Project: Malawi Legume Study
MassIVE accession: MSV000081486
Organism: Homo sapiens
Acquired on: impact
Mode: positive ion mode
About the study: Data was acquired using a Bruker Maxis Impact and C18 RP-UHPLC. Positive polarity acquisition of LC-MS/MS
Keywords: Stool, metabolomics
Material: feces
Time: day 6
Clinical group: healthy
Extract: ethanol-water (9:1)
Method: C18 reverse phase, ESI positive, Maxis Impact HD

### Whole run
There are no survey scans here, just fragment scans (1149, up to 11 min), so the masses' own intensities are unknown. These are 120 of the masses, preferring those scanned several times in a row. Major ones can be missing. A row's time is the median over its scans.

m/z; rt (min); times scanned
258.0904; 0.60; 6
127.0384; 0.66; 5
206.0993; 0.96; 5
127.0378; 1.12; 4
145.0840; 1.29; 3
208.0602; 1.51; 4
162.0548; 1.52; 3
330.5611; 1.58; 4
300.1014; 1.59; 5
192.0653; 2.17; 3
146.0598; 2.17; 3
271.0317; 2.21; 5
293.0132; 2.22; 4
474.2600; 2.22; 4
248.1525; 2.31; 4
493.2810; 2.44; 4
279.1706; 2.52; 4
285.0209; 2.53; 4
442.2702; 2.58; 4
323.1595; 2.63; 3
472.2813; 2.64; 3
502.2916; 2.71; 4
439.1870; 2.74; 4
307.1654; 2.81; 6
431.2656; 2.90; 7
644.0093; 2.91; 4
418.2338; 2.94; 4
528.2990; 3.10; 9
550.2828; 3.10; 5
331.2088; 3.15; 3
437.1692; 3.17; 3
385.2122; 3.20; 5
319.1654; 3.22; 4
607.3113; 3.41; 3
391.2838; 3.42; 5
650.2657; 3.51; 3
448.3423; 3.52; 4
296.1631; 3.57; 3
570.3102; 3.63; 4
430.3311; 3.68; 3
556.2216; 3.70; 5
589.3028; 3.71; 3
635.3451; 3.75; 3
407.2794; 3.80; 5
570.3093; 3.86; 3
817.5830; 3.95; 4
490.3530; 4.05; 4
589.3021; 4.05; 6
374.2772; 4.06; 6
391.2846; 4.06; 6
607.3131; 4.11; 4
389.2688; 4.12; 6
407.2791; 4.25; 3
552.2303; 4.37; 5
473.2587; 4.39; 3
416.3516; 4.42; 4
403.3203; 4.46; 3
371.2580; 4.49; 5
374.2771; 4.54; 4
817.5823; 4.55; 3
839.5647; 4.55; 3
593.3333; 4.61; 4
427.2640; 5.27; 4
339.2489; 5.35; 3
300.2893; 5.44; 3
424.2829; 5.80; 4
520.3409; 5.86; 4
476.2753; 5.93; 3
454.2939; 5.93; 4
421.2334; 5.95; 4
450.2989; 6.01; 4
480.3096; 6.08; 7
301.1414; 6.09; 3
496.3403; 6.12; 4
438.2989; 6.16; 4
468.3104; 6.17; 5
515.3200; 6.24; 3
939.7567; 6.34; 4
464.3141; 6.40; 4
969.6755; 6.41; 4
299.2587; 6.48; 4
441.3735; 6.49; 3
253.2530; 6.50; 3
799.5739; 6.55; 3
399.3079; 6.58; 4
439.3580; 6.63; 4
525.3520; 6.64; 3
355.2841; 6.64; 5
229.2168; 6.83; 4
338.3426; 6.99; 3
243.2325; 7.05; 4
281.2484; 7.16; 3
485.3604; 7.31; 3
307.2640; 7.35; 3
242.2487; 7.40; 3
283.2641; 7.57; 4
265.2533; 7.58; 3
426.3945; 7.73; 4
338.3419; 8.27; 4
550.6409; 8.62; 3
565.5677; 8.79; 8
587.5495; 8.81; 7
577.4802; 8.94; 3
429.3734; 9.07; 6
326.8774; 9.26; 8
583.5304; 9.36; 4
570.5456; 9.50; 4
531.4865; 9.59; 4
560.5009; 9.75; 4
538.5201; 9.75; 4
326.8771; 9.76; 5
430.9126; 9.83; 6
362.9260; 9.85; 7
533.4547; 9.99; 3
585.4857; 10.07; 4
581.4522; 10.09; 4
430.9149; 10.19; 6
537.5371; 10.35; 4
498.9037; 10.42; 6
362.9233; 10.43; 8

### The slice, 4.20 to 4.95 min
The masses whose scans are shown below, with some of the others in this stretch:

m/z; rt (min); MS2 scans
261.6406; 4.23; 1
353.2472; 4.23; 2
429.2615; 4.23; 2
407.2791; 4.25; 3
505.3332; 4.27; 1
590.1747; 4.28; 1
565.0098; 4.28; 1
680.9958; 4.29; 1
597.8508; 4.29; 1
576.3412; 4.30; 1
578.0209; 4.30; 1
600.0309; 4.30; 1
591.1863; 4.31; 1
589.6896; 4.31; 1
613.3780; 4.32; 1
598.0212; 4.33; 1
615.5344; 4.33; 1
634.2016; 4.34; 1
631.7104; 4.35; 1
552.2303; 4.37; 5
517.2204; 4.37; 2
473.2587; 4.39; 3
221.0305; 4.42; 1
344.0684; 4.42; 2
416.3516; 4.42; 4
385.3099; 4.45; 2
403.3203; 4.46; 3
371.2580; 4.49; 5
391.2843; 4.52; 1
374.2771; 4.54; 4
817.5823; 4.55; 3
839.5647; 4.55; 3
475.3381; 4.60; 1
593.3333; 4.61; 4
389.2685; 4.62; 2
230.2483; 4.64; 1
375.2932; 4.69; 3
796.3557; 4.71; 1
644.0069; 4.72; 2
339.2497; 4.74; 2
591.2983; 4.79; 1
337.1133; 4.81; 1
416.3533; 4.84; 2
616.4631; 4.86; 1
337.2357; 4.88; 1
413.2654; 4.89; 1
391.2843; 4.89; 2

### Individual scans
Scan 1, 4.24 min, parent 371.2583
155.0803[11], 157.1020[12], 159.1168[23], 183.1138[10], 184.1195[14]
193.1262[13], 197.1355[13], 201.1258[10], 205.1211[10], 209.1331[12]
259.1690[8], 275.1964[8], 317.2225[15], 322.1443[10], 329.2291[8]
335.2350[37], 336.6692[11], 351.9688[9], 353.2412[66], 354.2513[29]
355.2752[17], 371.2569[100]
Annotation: Best ion formula, uncertain: C24H35O3+. May be an in-source fragment.

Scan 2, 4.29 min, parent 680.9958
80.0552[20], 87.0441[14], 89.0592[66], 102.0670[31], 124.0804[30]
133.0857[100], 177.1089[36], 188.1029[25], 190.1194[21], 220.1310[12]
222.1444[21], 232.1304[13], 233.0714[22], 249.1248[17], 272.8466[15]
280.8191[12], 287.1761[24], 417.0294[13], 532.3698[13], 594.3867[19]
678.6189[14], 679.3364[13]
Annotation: By mass alone: 89.0592 C4H9O2+, 87.0441 C4H7O2+. Possible markers: 89.0592 (polyethylene glycol unit). No confident formula. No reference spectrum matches.

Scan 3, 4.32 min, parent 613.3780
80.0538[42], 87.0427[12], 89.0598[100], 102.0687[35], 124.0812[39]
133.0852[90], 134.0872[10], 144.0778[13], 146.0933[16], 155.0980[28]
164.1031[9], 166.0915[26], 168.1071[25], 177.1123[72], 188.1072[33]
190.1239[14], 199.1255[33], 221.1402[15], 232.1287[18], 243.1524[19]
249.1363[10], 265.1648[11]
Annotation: Best ion formula, uncertain: C32H54NO10+. The selected precursor is its M+1 isotope peak. (p = 0.55)

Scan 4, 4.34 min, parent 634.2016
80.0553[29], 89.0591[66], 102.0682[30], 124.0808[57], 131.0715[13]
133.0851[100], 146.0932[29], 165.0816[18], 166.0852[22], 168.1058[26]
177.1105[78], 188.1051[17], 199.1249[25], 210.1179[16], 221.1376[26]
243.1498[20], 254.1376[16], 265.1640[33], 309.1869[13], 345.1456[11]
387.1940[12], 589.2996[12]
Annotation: By mass alone: 89.0591 C4H9O2+. Possible markers: 89.0591 (polyethylene glycol unit). No confident formula. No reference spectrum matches.

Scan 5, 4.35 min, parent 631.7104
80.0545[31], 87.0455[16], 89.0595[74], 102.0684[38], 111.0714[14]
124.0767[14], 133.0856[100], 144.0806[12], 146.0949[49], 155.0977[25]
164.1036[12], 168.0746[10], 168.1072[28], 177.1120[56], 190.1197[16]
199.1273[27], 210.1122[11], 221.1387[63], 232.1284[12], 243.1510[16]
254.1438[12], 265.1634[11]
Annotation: By mass alone: 144.0806 C10H10N+, 124.0767 C7H10NO+, 89.0595 C4H9O2+. Possible markers: 89.0595 (polyethylene glycol unit). No confident formula. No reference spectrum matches.

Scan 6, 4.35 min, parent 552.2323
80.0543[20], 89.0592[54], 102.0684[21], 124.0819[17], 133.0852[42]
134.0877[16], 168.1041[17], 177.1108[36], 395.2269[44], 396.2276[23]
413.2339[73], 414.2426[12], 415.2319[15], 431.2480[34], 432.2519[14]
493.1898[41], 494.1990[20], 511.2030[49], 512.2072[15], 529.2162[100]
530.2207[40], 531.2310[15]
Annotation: By mass alone: 89.0592 C4H9O2+. Possible markers: 89.0592 (polyethylene glycol unit). No confident formula. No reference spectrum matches.

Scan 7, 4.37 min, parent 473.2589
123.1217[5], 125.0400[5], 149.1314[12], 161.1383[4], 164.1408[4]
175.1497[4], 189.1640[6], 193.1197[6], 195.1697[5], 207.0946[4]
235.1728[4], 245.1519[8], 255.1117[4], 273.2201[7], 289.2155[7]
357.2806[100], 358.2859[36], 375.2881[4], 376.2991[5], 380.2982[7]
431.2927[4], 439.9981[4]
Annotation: C24H41O7S+; most likely C24H40O7S as [M+H]+. No structure assigned. (p = 0.84). Class: Steroids and steroid derivatives.
Peak assignments:
149.1314: C11H17+
189.1640: C14H21+
235.1728: C12H27O2S+
245.1519: C16H21O2+
273.2201: C19H29O+
289.2155: C19H29O2+
357.2806: C21H41O2S+

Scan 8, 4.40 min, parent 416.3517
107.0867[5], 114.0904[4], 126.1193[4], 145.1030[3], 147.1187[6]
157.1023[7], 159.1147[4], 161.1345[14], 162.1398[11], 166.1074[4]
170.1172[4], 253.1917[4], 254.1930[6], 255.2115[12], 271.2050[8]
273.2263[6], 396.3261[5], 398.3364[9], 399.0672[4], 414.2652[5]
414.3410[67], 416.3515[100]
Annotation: Ion formula C27H46NO2+; adduct and structure open.

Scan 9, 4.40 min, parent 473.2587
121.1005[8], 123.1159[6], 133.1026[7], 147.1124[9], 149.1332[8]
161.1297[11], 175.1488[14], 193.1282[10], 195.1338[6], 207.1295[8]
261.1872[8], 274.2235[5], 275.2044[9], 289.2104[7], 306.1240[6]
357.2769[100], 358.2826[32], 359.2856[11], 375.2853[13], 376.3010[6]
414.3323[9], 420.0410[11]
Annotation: Ion formula C24H41O7S+; adduct and structure open. This scan alone may not settle the call. Much of the strong signal is not assigned to this ion.

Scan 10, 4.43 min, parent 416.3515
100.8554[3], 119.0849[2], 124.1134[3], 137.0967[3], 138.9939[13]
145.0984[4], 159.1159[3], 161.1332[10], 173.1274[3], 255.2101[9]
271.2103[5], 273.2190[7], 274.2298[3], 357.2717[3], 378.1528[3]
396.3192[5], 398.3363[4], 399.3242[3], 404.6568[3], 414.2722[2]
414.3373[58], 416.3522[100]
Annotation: Ion formula C27H46NO2+; adduct and structure open.

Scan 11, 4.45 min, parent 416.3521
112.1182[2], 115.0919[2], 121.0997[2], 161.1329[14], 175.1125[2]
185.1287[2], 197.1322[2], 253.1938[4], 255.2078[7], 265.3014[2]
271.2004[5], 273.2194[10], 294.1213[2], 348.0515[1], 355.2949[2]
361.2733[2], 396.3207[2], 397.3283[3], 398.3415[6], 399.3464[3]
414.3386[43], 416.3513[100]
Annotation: Ion formula C27H46NO2+; adduct and structure open.

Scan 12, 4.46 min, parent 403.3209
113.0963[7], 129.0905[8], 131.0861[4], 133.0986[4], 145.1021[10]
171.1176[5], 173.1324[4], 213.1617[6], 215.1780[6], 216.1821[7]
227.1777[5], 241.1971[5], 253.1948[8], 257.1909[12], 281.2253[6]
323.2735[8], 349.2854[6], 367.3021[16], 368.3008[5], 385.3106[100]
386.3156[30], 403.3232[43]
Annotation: Ion formula C26H43O3+; adduct and structure open. This scan alone may not settle the call. (p = 0.96).
Peak assignments:
113.0963: C7H13O+
129.0905: C7H13O2+
131.0861: C10H11+
145.1021: C11H13+
171.1176: C13H15+
173.1324: C13H17+
215.1780: C16H23+
241.1971: C18H25+
257.1909: C18H25O+
323.2735: C24H35+
367.3021: C26H39O+ (loss of 2 H2O)
385.3106: C26H41O2+ (loss of H2O)
403.3232: C26H43O3+ precursor

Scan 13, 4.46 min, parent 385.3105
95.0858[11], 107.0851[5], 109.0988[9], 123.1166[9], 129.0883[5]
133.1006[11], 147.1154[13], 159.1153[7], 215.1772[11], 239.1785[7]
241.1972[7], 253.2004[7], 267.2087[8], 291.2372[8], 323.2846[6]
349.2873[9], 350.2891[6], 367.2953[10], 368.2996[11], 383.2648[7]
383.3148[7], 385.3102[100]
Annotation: Ion formula C26H41O2+; adduct and structure open.

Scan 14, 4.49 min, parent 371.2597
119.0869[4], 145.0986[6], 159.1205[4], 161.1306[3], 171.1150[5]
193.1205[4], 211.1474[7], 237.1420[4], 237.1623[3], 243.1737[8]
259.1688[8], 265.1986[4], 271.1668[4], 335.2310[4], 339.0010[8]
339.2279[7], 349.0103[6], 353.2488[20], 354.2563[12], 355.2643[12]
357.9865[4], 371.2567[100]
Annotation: Ion formula C24H35O3+; adduct and structure open. May be an in-source fragment.

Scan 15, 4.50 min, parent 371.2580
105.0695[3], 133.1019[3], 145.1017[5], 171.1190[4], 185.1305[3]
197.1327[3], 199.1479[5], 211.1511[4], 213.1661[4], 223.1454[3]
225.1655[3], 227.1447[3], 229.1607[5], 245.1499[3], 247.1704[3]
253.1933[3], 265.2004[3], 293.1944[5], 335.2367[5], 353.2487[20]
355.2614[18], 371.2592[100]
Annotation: Ion formula C24H35O3+; adduct and structure open. May be an in-source fragment.

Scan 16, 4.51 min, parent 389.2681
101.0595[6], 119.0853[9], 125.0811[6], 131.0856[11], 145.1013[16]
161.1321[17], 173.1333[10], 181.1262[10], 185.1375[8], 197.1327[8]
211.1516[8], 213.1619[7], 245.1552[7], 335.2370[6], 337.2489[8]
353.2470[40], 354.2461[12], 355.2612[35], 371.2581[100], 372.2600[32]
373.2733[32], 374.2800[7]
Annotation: Ion formula C24H37O4+; adduct and structure open. (p = 1.00). Class: Steroids and steroid derivatives.
Peak assignments:
101.0595: C5H9O2+
119.0853: C9H11+
131.0856: C10H11+
145.1013: C11H13+
161.1321: C12H17+
173.1333: C13H17+
197.1327: C15H17+
245.1552: C16H21O2+
335.2370: C24H31O+ (loss of 3 H2O)
353.2470: C24H33O2+ (loss of 2 H2O)
371.2581: C24H35O3+ (loss of H2O)

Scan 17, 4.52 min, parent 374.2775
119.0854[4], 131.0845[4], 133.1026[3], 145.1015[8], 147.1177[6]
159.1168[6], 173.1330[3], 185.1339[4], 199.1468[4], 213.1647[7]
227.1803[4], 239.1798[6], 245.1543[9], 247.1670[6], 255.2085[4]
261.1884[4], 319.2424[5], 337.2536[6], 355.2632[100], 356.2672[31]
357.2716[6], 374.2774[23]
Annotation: Ranked ion formulas (unconfirmed): C22H36N3O2+ 0.68. If right, neutral C22H35N3O2, [M+H]+. Assuming C22H36N3O2+: assigned product ions: 245.1543 C16H21O2+, 239.1798 C18H23+, 227.1803 C17H23+, 213.1647 C16H21+, 199.1468 C15H19+, 185.1339 C14H17+, 159.1168 C12H15+, 147.1177 C11H15+, 145.1015 C11H13+, 119.0854 C9H11+. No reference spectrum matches.

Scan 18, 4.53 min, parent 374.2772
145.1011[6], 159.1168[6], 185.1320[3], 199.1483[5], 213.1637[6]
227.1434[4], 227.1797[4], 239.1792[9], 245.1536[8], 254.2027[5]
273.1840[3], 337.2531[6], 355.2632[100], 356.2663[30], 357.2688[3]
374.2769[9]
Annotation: By mass alone: 159.1168 C12H15+, 145.1011 C11H13+. No confident formula. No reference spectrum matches.

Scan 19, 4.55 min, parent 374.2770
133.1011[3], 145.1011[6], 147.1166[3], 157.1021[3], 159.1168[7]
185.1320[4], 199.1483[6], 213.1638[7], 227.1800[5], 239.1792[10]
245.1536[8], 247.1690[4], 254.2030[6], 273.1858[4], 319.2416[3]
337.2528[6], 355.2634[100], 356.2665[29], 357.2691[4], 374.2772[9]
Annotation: By mass alone: 159.1168 C12H15+, 145.1011 C11H13+. No confident formula. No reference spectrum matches.

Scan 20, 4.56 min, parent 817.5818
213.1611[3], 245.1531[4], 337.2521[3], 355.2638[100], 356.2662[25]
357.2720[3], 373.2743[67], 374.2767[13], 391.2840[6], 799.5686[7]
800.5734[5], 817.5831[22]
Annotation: Ion formula C48H81O10+; adduct and structure open. (p = 1.00). Class: Steroids and steroid derivatives.
Peak assignments:
355.2638: C24H35O2+
373.2743: C24H37O3+
391.2840: C24H39O4+
799.5686: C48H79O9+ (loss of H2O)
817.5831: C48H81O10+ precursor

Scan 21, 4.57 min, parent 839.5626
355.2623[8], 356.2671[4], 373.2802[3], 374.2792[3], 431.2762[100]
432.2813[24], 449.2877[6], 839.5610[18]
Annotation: Ion formula C48H80NaO10+; adduct and structure open. (p = 1.00) Class: Steroids and steroid derivatives.

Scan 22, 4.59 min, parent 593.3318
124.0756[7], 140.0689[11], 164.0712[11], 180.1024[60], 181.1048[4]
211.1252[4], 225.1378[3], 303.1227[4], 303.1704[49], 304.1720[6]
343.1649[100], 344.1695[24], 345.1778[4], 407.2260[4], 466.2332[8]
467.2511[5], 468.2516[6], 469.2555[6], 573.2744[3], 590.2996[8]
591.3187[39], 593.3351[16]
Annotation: C33H45N4O6+; most likely C33H44N4O6 as [M+H]+. No structure assigned. (p = 0.93). Class: Tetrapyrroles and derivatives.
Structure candidates for C33H44N4O6 [M+H]+, most likely first:
Urobilinogen, CCC1=C(C)C(Cc2[nH]c(Cc3[nH]c(CC4NC(=O)C(C)=C4CC)c(C)c3CCC(=O)O)c(CCC(=O)O)c2C)NC1=O (0.47)
CCC1=C(C)C(Cc2[nH]c(Cc3[nH]c(CC4NC(=O)C(CC)=C4C)c(C)c3CCC(=O)O)c(CCC(=O)O)c2C)NC1=O (0.14)
something else (0.39)
Peak assignments:
124.0756: C7H10NO+
164.0712: C9H10NO2+
180.1024: C10H14NO2+
303.1704: C17H23N2O3+
343.1649: C19H23N2O4+
466.2332: C26H32N3O5+
467.2511: C27H35N2O5+
469.2555: C28H37O6+
593.3351: C33H45N4O6+ precursor

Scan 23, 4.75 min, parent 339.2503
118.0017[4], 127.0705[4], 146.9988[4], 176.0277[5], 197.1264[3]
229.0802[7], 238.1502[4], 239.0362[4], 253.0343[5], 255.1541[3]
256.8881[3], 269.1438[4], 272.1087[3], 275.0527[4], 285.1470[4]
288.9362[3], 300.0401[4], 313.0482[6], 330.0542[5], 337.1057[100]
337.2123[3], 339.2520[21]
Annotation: Best ion formula, uncertain: C18H36NaO4+. This scan alone may not settle the call. Much of the strong signal is not assigned to this ion.

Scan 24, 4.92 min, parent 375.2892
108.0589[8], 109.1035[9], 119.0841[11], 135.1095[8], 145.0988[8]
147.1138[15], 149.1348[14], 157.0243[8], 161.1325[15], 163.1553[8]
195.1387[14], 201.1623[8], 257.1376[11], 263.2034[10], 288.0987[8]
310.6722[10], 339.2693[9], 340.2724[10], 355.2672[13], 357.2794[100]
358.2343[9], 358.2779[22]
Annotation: Ion formula C24H39O3+; adduct and structure open. (p = 1.00).
Peak assignments:
161.1325: C12H17+
195.1387: C12H19O2+
201.1623: C15H21+
339.2693: C24H35O+ (loss of 2 H2O)
357.2794: C24H37O2+ (loss of H2O)

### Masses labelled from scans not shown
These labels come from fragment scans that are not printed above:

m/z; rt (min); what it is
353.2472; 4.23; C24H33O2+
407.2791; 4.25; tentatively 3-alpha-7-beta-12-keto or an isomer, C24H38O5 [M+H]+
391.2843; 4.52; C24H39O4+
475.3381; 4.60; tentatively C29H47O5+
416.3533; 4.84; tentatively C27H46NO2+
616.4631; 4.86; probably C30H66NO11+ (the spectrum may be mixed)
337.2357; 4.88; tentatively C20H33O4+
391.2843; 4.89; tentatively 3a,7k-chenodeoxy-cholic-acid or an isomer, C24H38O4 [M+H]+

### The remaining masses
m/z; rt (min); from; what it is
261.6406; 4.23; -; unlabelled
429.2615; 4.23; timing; probably [M+Na]+ of the molecule that gives 407.2791 (tentatively 3-alpha-7-beta-12-keto or an isomer)
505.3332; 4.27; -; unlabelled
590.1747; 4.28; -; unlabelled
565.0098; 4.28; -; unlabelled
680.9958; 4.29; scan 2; unlabelled
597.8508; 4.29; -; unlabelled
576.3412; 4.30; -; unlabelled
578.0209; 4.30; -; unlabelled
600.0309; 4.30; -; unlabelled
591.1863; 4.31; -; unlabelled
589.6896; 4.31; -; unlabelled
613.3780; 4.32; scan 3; perhaps an isotope peak of C32H54NO10+
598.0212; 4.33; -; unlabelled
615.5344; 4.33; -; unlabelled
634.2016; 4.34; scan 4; unlabelled
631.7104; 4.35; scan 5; unlabelled
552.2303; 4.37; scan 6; unlabelled
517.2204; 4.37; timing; probably [M+2Na-H]+ of the molecule that gives 473.2587 (C24H40O7S)
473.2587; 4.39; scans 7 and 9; probably C24H40O7S [M+H]+
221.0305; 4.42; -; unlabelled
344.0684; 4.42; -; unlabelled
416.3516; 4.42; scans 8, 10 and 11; probably C27H46NO2+
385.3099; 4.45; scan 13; probably C26H41O2+
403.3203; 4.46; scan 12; probably C26H43O3+
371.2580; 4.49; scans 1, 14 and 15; tentatively C24H35O3+
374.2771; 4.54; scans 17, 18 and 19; unlabelled
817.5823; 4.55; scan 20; C48H81O10+
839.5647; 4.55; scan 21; C48H80NaO10+
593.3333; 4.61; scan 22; probably C33H44N4O6 [M+H]+
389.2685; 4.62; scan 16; C24H37O4+
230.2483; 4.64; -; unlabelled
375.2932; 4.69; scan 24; C24H39O3+
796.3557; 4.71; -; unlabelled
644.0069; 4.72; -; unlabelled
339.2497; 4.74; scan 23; tentatively C18H36NaO4+ (the spectrum may be mixed)
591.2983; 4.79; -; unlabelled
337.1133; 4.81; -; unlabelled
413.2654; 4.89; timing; probably [M+Na]+ of the molecule that gives 391.2843 (tentatively 3a,7k-chenodeoxy-cholic-acid or an isomer)

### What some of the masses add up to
- At 4.25 min, 2 masses probably come from one molecule, tentatively 3-alpha-7-beta-12-keto or an isomer (C24H38O5): 407.2791 [M+H]+ and 429.2615 [M+Na]+.
- At 4.39 min, 2 masses probably come from one molecule, C24H40O7S: 473.2587 [M+H]+ and 517.2204 [M+2Na-H]+.
- At 4.89 min, 2 masses probably come from one molecule, tentatively 3a,7k-chenodeoxy-cholic-acid or an isomer (C24H38O4): 391.2843 [M+H]+ and 413.2654 [M+Na]+.